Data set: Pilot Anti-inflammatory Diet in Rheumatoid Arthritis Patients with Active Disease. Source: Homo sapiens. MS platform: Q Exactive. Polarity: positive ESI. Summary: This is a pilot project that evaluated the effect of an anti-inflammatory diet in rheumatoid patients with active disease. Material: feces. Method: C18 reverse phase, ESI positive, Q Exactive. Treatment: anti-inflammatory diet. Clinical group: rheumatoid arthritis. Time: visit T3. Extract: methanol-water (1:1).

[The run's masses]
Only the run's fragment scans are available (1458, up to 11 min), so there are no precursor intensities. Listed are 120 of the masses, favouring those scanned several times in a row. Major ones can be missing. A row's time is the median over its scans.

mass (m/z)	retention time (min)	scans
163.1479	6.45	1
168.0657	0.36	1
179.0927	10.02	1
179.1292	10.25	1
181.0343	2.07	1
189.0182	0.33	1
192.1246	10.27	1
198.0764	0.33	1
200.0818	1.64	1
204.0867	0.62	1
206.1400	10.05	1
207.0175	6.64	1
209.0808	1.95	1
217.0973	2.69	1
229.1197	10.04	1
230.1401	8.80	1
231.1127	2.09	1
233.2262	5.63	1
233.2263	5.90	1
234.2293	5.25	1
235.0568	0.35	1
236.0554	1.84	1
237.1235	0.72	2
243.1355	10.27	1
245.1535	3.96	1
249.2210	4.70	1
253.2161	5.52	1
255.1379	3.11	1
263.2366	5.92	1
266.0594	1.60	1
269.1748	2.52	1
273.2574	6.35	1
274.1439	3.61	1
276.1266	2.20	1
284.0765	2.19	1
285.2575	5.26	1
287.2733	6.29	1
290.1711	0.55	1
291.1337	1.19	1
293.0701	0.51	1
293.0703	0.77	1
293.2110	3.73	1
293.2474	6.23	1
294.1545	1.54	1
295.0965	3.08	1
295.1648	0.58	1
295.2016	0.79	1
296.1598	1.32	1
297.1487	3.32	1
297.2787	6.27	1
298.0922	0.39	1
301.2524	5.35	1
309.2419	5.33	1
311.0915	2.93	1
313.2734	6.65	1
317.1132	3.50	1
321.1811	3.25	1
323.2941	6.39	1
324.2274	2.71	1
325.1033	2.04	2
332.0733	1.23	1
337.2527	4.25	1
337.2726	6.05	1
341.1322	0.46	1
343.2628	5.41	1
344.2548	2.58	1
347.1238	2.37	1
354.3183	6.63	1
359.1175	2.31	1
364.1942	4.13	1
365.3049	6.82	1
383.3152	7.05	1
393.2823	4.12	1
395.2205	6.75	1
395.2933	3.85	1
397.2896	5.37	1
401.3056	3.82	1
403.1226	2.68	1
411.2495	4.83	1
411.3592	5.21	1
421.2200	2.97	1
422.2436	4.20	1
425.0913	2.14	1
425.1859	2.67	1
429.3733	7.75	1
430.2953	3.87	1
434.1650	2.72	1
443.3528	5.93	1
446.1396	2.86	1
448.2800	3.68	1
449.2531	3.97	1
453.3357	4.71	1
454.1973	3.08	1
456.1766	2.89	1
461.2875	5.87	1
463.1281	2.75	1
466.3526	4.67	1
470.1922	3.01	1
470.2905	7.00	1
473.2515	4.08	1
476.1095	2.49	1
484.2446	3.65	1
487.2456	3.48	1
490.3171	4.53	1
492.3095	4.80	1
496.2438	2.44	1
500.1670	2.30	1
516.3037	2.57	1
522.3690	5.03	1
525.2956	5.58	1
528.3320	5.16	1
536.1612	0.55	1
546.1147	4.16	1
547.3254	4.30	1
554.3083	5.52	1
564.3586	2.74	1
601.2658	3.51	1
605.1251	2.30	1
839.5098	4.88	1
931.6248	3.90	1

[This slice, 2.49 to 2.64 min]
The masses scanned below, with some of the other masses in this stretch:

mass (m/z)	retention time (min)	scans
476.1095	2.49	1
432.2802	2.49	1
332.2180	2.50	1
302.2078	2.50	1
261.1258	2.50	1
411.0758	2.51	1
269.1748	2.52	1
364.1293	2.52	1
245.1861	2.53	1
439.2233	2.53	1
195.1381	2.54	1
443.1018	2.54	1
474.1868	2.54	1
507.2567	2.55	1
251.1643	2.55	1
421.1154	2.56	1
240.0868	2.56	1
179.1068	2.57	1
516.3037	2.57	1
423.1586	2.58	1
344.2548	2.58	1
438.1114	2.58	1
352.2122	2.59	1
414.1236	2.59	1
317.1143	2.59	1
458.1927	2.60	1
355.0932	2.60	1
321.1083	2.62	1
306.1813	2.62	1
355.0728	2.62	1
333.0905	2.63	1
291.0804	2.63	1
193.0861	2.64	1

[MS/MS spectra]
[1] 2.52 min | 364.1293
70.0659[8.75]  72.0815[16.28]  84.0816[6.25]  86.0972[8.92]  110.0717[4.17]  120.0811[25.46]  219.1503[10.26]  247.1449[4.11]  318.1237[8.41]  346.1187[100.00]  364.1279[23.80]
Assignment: Level 4: C20H17N3O4 | [M+H]+.
Annotated peaks: m/z 364.1279 C20H18N3O4+ precursor | m/z 346.1187 C20H16N3O3+ | m/z 318.1237 C19H16N3O2+ | m/z 120.0811 C8H10N+ | m/z 110.0717 C5H8N3+ | m/z 84.0816 C5H10N+ | m/z 72.0815 C4H10N+ | m/z 70.0659 C4H8N+

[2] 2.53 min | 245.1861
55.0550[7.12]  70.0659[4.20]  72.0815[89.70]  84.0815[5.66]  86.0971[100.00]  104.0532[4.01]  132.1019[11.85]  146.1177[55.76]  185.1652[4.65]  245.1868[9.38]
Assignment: C12H25N2O3+; most likely C12H24N2O3 as [M+H]+. No structure assigned. Estimated probability 0.99.
Annotated peaks: m/z 245.1868 C12H25N2O3+ precursor | m/z 185.1652 C10H21N2O+ | m/z 146.1177 C7H16NO2+ | m/z 132.1019 C6H14NO2+ | m/z 86.0971 C5H12N+ | m/z 84.0815 C5H10N+ | m/z 72.0815 C4H10N+ | m/z 70.0659 C4H8N+ | m/z 55.0550 C4H7+

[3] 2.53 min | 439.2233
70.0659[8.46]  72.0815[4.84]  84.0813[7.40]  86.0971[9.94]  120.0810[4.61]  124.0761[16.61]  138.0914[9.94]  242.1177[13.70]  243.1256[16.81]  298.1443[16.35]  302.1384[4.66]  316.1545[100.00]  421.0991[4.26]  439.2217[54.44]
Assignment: Best ion formula, uncertain: C25H31N2O5+. Estimated probability 0.80.
Annotated peaks: m/z 439.2217 C25H31N2O5+ precursor | m/z 316.1545 C18H22NO4+ | m/z 302.1384 C17H20NO4+ | m/z 298.1443 C18H20NO3+ | m/z 243.1256 C15H17NO2+• | m/z 242.1177 C15H16NO2+ | m/z 138.0914 C8H12NO+ | m/z 124.0761 C7H10NO+ | m/z 120.0810 C8H10N+ | m/z 86.0971 C5H12N+ | m/z 84.0813 C5H10N+ | m/z 72.0815 C4H10N+ | m/z 70.0659 C4H8N+

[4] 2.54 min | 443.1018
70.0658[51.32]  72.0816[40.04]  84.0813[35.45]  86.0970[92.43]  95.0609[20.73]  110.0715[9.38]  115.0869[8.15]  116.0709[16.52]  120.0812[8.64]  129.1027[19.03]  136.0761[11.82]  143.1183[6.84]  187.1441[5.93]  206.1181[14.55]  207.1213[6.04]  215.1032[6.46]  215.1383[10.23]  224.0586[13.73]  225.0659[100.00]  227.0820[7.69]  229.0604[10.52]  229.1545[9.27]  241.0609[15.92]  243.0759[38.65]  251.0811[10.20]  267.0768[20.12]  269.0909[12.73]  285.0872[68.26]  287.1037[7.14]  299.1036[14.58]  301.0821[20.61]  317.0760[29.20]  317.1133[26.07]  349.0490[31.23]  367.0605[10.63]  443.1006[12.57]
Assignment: Small ions: 143.1183 C7H15N2O+, 136.0761 C8H10NO+, 129.1027 C6H13N2O+, 120.0812 C8H10N+, 116.0709 C5H10NO2+, 115.0869 C5H11N2O+, 110.0715 C5H8N3+, 95.0609 C5H7N2+, 86.0970 C5H12N+, 84.0813 C5H10N+, 70.0658 C4H8N+. Often a marker: 86.0970 (leucine or isoleucine immonium), 84.0813 (lysine or pipecolate immonium), 70.0658 (proline immonium); isomers are possible. Ranked ion formulas (unconfirmed): C20H19N4O6S+ 0.28.

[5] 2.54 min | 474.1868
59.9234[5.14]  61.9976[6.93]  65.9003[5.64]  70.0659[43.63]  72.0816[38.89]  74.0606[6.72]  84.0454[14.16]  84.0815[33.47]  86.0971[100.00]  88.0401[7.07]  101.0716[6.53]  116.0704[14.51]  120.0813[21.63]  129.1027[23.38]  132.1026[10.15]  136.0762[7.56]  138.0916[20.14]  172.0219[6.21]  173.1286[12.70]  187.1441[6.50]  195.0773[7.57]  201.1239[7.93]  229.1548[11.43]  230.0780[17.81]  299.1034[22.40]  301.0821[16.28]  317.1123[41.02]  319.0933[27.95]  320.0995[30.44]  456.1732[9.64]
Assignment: Small ions: 173.1286 C8H17N2O2+, 138.0916 C8H12NO+, 136.0762 C8H10NO+, 132.1026 C6H14NO2+, 129.1027 C6H13N2O+, 120.0813 C8H10N+, 116.0704 C5H10NO2+, 101.0716 C4H9N2O+, 88.0401 C3H6NO2+, 86.0971 C5H12N+, 84.0815 C5H10N+, 74.0606 C3H8NO+, 70.0659 C4H8N+. Often a marker: 120.0813 (phenylalanine immonium), 86.0971 (leucine or isoleucine immonium), 84.0815 (lysine or pipecolate immonium); isomers are possible.

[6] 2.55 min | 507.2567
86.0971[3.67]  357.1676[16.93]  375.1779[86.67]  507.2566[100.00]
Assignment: Best ion formula, uncertain: C25H40NaO9+. Estimated probability 0.64.
Annotated peaks: m/z 507.2566 C25H40NaO9+ precursor | m/z 375.1779 C19H28NaO6+ | m/z 357.1676 C19H26NaO5+

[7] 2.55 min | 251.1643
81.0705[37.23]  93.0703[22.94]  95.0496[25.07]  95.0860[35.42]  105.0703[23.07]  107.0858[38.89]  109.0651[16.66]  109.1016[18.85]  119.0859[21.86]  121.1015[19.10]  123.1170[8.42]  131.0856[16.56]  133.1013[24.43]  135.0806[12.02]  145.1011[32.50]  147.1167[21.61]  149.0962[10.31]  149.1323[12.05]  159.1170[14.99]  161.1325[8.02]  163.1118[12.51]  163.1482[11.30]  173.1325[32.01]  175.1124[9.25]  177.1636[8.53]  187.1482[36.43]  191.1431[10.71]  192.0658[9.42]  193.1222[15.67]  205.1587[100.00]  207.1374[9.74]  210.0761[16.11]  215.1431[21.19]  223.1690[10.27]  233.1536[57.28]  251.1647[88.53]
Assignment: Ion formula C15H23O3+; adduct and structure open. Estimated probability 1.00.
Annotated peaks: m/z 251.1647 C15H23O3+ precursor | m/z 233.1536 C15H21O2+ | m/z 223.1690 C14H23O2+ | m/z 215.1431 C15H19O+ | m/z 207.1374 C13H19O2+ | m/z 205.1587 C14H21O+ | m/z 193.1222 C12H17O2+ | m/z 191.1431 C13H19O+ | m/z 187.1482 C14H19+ | m/z 177.1636 C13H21+ | m/z 175.1124 C12H15O+ | m/z 173.1325 C13H17+ | m/z 163.1482 C12H19+ | m/z 163.1118 C11H15O+ | m/z 161.1325 C12H17+ | m/z 159.1170 C12H15+ | m/z 149.1323 C11H17+ | m/z 149.0962 C10H13O+ | m/z 147.1167 C11H15+ | m/z 145.1011 C11H13+ | m/z 135.0806 C9H11O+ | m/z 133.1013 C10H13+ | m/z 131.0856 C10H11+ | m/z 123.1170 C9H15+ | m/z 121.1015 C9H13+ | m/z 119.0859 C9H11+ | m/z 109.1016 C8H13+ | m/z 109.0651 C7H9O+ | m/z 107.0858 C8H11+ | m/z 105.0703 C8H9+ | m/z 95.0860 C7H11+ | m/z 95.0496 C6H7O+ | m/z 93.0703 C7H9+ | m/z 81.0705 C6H9+

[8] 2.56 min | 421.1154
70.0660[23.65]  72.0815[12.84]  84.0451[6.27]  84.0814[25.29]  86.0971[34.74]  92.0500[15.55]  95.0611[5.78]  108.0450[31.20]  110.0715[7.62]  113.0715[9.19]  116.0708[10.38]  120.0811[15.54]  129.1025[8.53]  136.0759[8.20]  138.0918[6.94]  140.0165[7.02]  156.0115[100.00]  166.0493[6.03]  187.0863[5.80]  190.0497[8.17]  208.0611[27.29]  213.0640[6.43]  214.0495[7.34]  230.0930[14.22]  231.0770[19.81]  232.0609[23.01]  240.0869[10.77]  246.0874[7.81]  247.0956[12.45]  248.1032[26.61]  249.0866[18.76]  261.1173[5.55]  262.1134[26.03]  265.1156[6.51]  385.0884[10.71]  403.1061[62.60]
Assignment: Best ion formula, uncertain: C18H21N4O6S+. Estimated probability 0.70.
Annotated peaks: m/z 262.1134 C14H18N2OS+• | m/z 261.1173 C13H17N4S+ | m/z 249.0866 C12H13N2O4+ | m/z 248.1032 C12H14N3O3+ | m/z 247.0956 C12H13N3O3+• | m/z 246.0874 C12H12N3O3+ | m/z 240.0869 C11H14NO5+ | m/z 230.0930 C12H12N3O2+ | m/z 208.0611 C10H10NO4+ | m/z 190.0497 C10H8NO3+ | m/z 187.0863 C11H11N2O+ | m/z 166.0493 C8H8NO3+ | m/z 156.0115 C6H6NO2S+ | m/z 140.0165 C6H6NOS+ | m/z 138.0918 C8H12NO+ | m/z 136.0759 C8H10NO+ | m/z 129.1025 C6H13N2O+ | m/z 120.0811 C8H10N+ | m/z 116.0708 C5H10NO2+ | m/z 113.0715 C5H9N2O+ | m/z 110.0715 C5H8N3+ | m/z 108.0450 C6H6NO+ | m/z 95.0611 C5H7N2+ | m/z 92.0500 C6H6N+ | m/z 86.0971 C5H12N+ | m/z 84.0814 C5H10N+ | m/z 84.0451 C4H6NO+ | m/z 72.0815 C4H10N+ | m/z 70.0660 C4H8N+

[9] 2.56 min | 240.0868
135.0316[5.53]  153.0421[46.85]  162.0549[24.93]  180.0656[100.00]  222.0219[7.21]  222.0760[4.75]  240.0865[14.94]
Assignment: C11H14NO5+; most likely C11H13NO5 as [M+H]+. No structure assigned. Estimated probability 1.00.
Annotated peaks: m/z 240.0865 C11H14NO5+ precursor | m/z 222.0760 C11H12NO4+ | m/z 180.0656 C9H10NO3+ | m/z 162.0549 C9H8NO2+ | m/z 153.0421 C7H7NO3+•
Ranked candidates for C11H13NO5 [M+H]+: COC(=O)C(C)Nc1cc(C(=O)O)ccc1O (in silico) 0.20 | none of these 0.80

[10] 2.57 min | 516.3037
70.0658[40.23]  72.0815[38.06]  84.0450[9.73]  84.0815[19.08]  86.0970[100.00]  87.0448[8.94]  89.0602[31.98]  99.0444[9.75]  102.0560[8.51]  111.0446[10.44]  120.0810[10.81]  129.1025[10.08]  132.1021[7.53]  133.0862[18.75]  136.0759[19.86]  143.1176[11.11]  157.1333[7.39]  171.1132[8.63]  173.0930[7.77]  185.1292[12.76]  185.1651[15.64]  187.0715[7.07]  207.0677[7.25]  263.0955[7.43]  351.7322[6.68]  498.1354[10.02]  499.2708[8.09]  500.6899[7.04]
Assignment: C23H42N5O8+; most likely C23H41N5O8 as [M+H]+. No structure assigned. This scan alone may not settle the call. Estimated probability 0.79.
Annotated peaks: m/z 207.0677 C12H7N4+ | m/z 187.0715 C7H11N2O4+ | m/z 185.1651 C10H21N2O+ | m/z 185.1292 C9H17N2O2+ | m/z 173.0930 C7H13N2O3+ | m/z 171.1132 C8H15N2O2+ | m/z 157.1333 C8H17N2O+ | m/z 143.1176 C7H15N2O+ | m/z 136.0759 C8H10NO+ | m/z 133.0862 C6H13O3+ | m/z 132.1021 C6H14NO2+ | m/z 129.1025 C6H13N2O+ | m/z 120.0810 C8H10N+ | m/z 111.0446 C6H7O2+ | m/z 102.0560 C4H8NO2+ | m/z 99.0444 C5H7O2+ | m/z 89.0602 C4H9O2+ | m/z 87.0448 C4H7O2+ | m/z 86.0970 C5H12N+ | m/z 84.0815 C5H10N+ | m/z 84.0450 C4H6NO+ | m/z 72.0815 C4H10N+ | m/z 70.0658 C4H8N+

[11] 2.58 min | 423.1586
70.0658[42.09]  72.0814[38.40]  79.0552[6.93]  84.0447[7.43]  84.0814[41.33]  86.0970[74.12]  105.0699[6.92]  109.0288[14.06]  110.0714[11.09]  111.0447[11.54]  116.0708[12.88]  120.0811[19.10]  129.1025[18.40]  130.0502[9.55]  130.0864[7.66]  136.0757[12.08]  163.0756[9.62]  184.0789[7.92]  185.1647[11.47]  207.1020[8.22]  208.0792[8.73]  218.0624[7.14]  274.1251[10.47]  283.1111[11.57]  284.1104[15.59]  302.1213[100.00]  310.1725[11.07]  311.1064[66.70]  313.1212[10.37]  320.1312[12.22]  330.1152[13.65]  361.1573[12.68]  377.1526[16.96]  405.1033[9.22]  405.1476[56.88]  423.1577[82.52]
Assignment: Best ion formula, uncertain: C20H27N2O6S+. Estimated probability 0.55.
Annotated peaks: m/z 423.1577 C20H27N2O6S+ precursor | m/z 405.1476 C20H25N2O5S+ | m/z 377.1526 C19H25N2O4S+ | m/z 361.1573 C19H25N2O3S+ | m/z 330.1152 C18H20NO3S+ | m/z 320.1312 C17H22NO3S+ | m/z 313.1212 C14H21N2O4S+ | m/z 311.1064 C14H19N2O4S+ | m/z 302.1213 C17H20NO2S+ | m/z 284.1104 C17H18NOS+ | m/z 283.1111 C13H19N2O3S+ | m/z 208.0792 C11H14NOS+ | m/z 207.1020 C12H15O3+ | m/z 185.1647 C10H21N2O+ | m/z 184.0789 C9H14NOS+ | m/z 163.0756 C10H11O2+ | m/z 136.0757 C8H10NO+ | m/z 130.0864 C6H12NO2+ | m/z 130.0502 C5H8NO3+ | m/z 129.1025 C6H13N2O+ | m/z 120.0811 C8H10N+ | m/z 116.0708 C5H10NO2+ | m/z 111.0447 C6H7O2+ | m/z 109.0288 C6H5O2+ | m/z 105.0699 C8H9+ | m/z 86.0970 C5H12N+ | m/z 84.0814 C5H10N+ | m/z 84.0447 C4H6NO+ | m/z 79.0552 C6H7+ | m/z 72.0814 C4H10N+ | m/z 70.0658 C4H8N+

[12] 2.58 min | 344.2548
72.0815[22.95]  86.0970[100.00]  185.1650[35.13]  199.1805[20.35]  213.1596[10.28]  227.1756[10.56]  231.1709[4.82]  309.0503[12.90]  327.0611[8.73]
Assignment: [M+H]+ of C17H33N3O4; a weak lead is Val-Leu-Ile, CCC(C)C(NC(=O)C(CC(C)C)NC(=O)C(N)C(C)C)C(=O)O or something close to it. Estimated probability 0.50.
Annotated peaks: m/z 231.1709 C11H23N2O3+ | m/z 227.1756 C12H23N2O2+ | m/z 213.1596 C11H21N2O2+ | m/z 199.1805 C11H23N2O+ | m/z 185.1650 C10H21N2O+ | m/z 86.0970 C5H12N+ | m/z 72.0815 C4H10N+

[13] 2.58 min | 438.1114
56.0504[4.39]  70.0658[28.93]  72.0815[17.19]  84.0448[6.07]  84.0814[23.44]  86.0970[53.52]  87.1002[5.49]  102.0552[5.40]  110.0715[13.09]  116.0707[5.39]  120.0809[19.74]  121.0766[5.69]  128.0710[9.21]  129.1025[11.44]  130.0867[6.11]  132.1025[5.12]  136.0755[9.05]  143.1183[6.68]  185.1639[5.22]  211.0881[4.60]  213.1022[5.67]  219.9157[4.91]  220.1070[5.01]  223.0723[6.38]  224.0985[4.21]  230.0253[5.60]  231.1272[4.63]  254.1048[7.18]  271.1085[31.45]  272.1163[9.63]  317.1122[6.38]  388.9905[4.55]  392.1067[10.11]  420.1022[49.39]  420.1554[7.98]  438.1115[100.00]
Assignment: Losses from the precursor: H2O to 420.1022, CH2O2 to 392.1067. Ranked ion formulas (unconfirmed): C22H20N3O5S+ 0.88. The first would be C22H19N3O5S as [M+H]+. If C22H20N3O5S+: fragment formulas: 420.1022 C22H18N3O4S+, 392.1067 C21H18N3O3S+, 317.1122 C20H17N2S+, 271.1085 C15H15N2O3+, 223.0723 C10H11N2O4+, 213.1022 C13H13N2O+, 136.0755 C8H10NO+, 130.0867 C6H12NO2+, 128.0710 C6H10NO2+, 121.0766 C7H9N2+, 120.0809 C8H10N+, 116.0707 C5H10NO2+, 110.0715 C5H8N3+, 102.0552 C4H8NO2+, 84.0814 C5H10N+, 84.0448 C4H6NO+, 72.0815 C4H10N+, 70.0658 C4H8N+, 56.0504 C3H6N+.

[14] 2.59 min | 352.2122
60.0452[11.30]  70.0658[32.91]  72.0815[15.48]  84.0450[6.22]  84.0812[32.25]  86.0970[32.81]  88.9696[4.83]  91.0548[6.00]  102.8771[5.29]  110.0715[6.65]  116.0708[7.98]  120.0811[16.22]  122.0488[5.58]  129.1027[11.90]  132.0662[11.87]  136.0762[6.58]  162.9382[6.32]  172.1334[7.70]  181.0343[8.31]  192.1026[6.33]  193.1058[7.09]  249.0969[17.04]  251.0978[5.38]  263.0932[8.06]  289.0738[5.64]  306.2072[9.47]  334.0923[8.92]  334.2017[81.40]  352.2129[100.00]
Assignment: C19H30NO5+; most likely C19H29NO5 as [M+H]+. No structure assigned. Estimated probability 0.77.
Annotated peaks: m/z 352.2129 C19H30NO5+ precursor | m/z 334.2017 C19H28NO4+ | m/z 306.2072 C18H28NO3+ | m/z 192.1026 C11H14NO2+ | m/z 172.1334 C9H18NO2+ | m/z 136.0762 C8H10NO+ | m/z 132.0662 C5H10NO3+ | m/z 120.0811 C8H10N+ | m/z 116.0708 C5H10NO2+ | m/z 91.0548 C7H7+ | m/z 86.0970 C5H12N+ | m/z 84.0812 C5H10N+ | m/z 84.0450 C4H6NO+ | m/z 72.0815 C4H10N+ | m/z 70.0658 C4H8N+ | m/z 60.0452 C2H6NO+
Ranked candidates for C19H29NO5 [M+H]+: 3-hydroxydecanoyl tyrosine, CCCCCCCC(O)CC(=O)NC(Cc1ccc(O)cc1)C(=O)O (in silico) 0.06 | CCCCCCCCC(O)C(=O)NC(Cc1ccc(O)cc1)C(=O)O (in silico) 0.03 | dipivefrin, CNCC(O)c1ccc(OC(=O)C(C)(C)C)c(OC(=O)C(C)(C)C)c1 0.03 | none of these 0.88

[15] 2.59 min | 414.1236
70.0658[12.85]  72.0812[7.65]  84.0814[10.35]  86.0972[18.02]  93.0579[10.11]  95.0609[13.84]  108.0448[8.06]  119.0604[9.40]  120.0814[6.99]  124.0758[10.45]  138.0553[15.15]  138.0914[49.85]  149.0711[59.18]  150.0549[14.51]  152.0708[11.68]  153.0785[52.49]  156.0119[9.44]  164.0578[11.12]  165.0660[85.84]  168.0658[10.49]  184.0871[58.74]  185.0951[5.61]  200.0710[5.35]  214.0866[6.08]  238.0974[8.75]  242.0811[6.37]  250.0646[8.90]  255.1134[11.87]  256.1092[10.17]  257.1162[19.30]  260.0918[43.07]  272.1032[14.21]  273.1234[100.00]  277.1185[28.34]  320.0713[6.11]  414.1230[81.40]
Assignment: Small ions: 168.0658 C8H10NO3+, 152.0708 C8H10NO2+, 138.0914 C8H12NO+, 138.0553 C7H8NO2+, 124.0758 C7H10NO+, 120.0814 C8H10N+, 119.0604 C7H7N2+, 108.0448 C6H6NO+, 95.0609 C5H7N2+, 86.0972 C5H12N+, 84.0814 C5H10N+, 72.0812 C4H10N+, 70.0658 C4H8N+. Often a marker: 86.0972 (leucine or isoleucine immonium); isomers are possible.

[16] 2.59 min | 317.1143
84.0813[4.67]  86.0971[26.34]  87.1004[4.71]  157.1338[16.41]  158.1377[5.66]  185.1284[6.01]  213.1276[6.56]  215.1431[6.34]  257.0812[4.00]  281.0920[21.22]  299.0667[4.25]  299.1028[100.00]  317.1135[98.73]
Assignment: Best ion formula, uncertain: C16H17N2O5+. This scan alone may not settle the call. Estimated probability 0.55.
Annotated peaks: m/z 317.1135 C16H17N2O5+ precursor | m/z 299.1028 C16H15N2O4+ | m/z 281.0920 C16H13N2O3+ | m/z 257.0812 C15H13O4+ | m/z 213.1276 C15H17O+ | m/z 84.0813 C5H10N+

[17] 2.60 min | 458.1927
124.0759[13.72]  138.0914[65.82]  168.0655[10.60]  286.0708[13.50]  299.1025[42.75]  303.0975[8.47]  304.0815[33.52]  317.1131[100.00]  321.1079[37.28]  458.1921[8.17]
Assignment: Best ion formula, uncertain: C23H28N3O7+. Estimated probability 0.82.
Annotated peaks: m/z 458.1921 C23H28N3O7+ precursor | m/z 321.1079 C15H17N2O6+ | m/z 317.1131 C16H17N2O5+ | m/z 304.0815 C15H14NO6+ | m/z 303.0975 C15H15N2O5+ | m/z 299.1025 C16H15N2O4+ | m/z 286.0708 C15H12NO5+ | m/z 168.0655 C8H10NO3+ | m/z 138.0914 C8H12NO+ | m/z 124.0759 C7H10NO+

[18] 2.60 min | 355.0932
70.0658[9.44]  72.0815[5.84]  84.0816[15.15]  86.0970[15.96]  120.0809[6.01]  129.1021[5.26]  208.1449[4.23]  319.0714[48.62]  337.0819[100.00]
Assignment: Small ions: 129.1021 C6H13N2O+, 120.0809 C8H10N+, 86.0970 C5H12N+, 72.0815 C4H10N+, 70.0658 C4H8N+. Often a marker: 86.0970 (leucine or isoleucine immonium); isomers are possible. Ranked ion formulas (unconfirmed): C18H15N2O6+ 0.47.

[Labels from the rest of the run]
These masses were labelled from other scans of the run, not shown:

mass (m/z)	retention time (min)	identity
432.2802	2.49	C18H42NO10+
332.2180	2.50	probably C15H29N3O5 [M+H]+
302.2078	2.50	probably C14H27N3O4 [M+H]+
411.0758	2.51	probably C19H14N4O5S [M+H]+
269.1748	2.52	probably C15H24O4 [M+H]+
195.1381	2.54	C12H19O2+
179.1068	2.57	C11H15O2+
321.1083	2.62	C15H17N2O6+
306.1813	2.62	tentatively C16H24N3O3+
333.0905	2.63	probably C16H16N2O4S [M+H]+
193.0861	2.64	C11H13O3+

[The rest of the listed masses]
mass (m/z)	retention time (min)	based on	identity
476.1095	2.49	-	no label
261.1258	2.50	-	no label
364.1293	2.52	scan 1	probably C20H17N3O4 [M+H]+
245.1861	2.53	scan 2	probably C12H24N2O3 [M+H]+
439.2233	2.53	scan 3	tentatively C25H31N2O5+
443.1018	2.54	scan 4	no label
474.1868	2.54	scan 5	no label
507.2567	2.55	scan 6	tentatively C25H40NaO9+
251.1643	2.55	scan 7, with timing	probably [M+H-H2O]+ of the molecule that gives 269.1748 (C15H24O4)
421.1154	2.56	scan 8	tentatively C18H21N4O6S+
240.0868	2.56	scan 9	probably C11H13NO5 [M+H]+
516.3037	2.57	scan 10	probably C23H41N5O8 [M+H]+
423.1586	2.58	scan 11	tentatively C20H27N2O6S+
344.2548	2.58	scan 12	tentatively Val-Leu-Ile or an isomer, C17H33N3O4 [M+H]+
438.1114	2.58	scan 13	no label
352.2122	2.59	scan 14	probably C19H29NO5 [M+H]+
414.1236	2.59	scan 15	no label
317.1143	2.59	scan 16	tentatively C16H17N2O5+
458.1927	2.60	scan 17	tentatively C23H28N3O7+
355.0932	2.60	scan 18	no label
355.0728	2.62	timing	probably [M+Na]+ of the molecule that gives 333.0905 (C16H16N2O4S)
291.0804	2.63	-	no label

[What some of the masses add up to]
- At 2.52 min, 2 masses probably come from one molecule, C15H24O4: 269.1748 [M+H]+ and 251.1643 [M+H-H2O]+.
- At 2.63 min, 2 masses probably come from one molecule, C16H16N2O4S: 333.0905 [M+H]+ and 355.0728 [M+Na]+.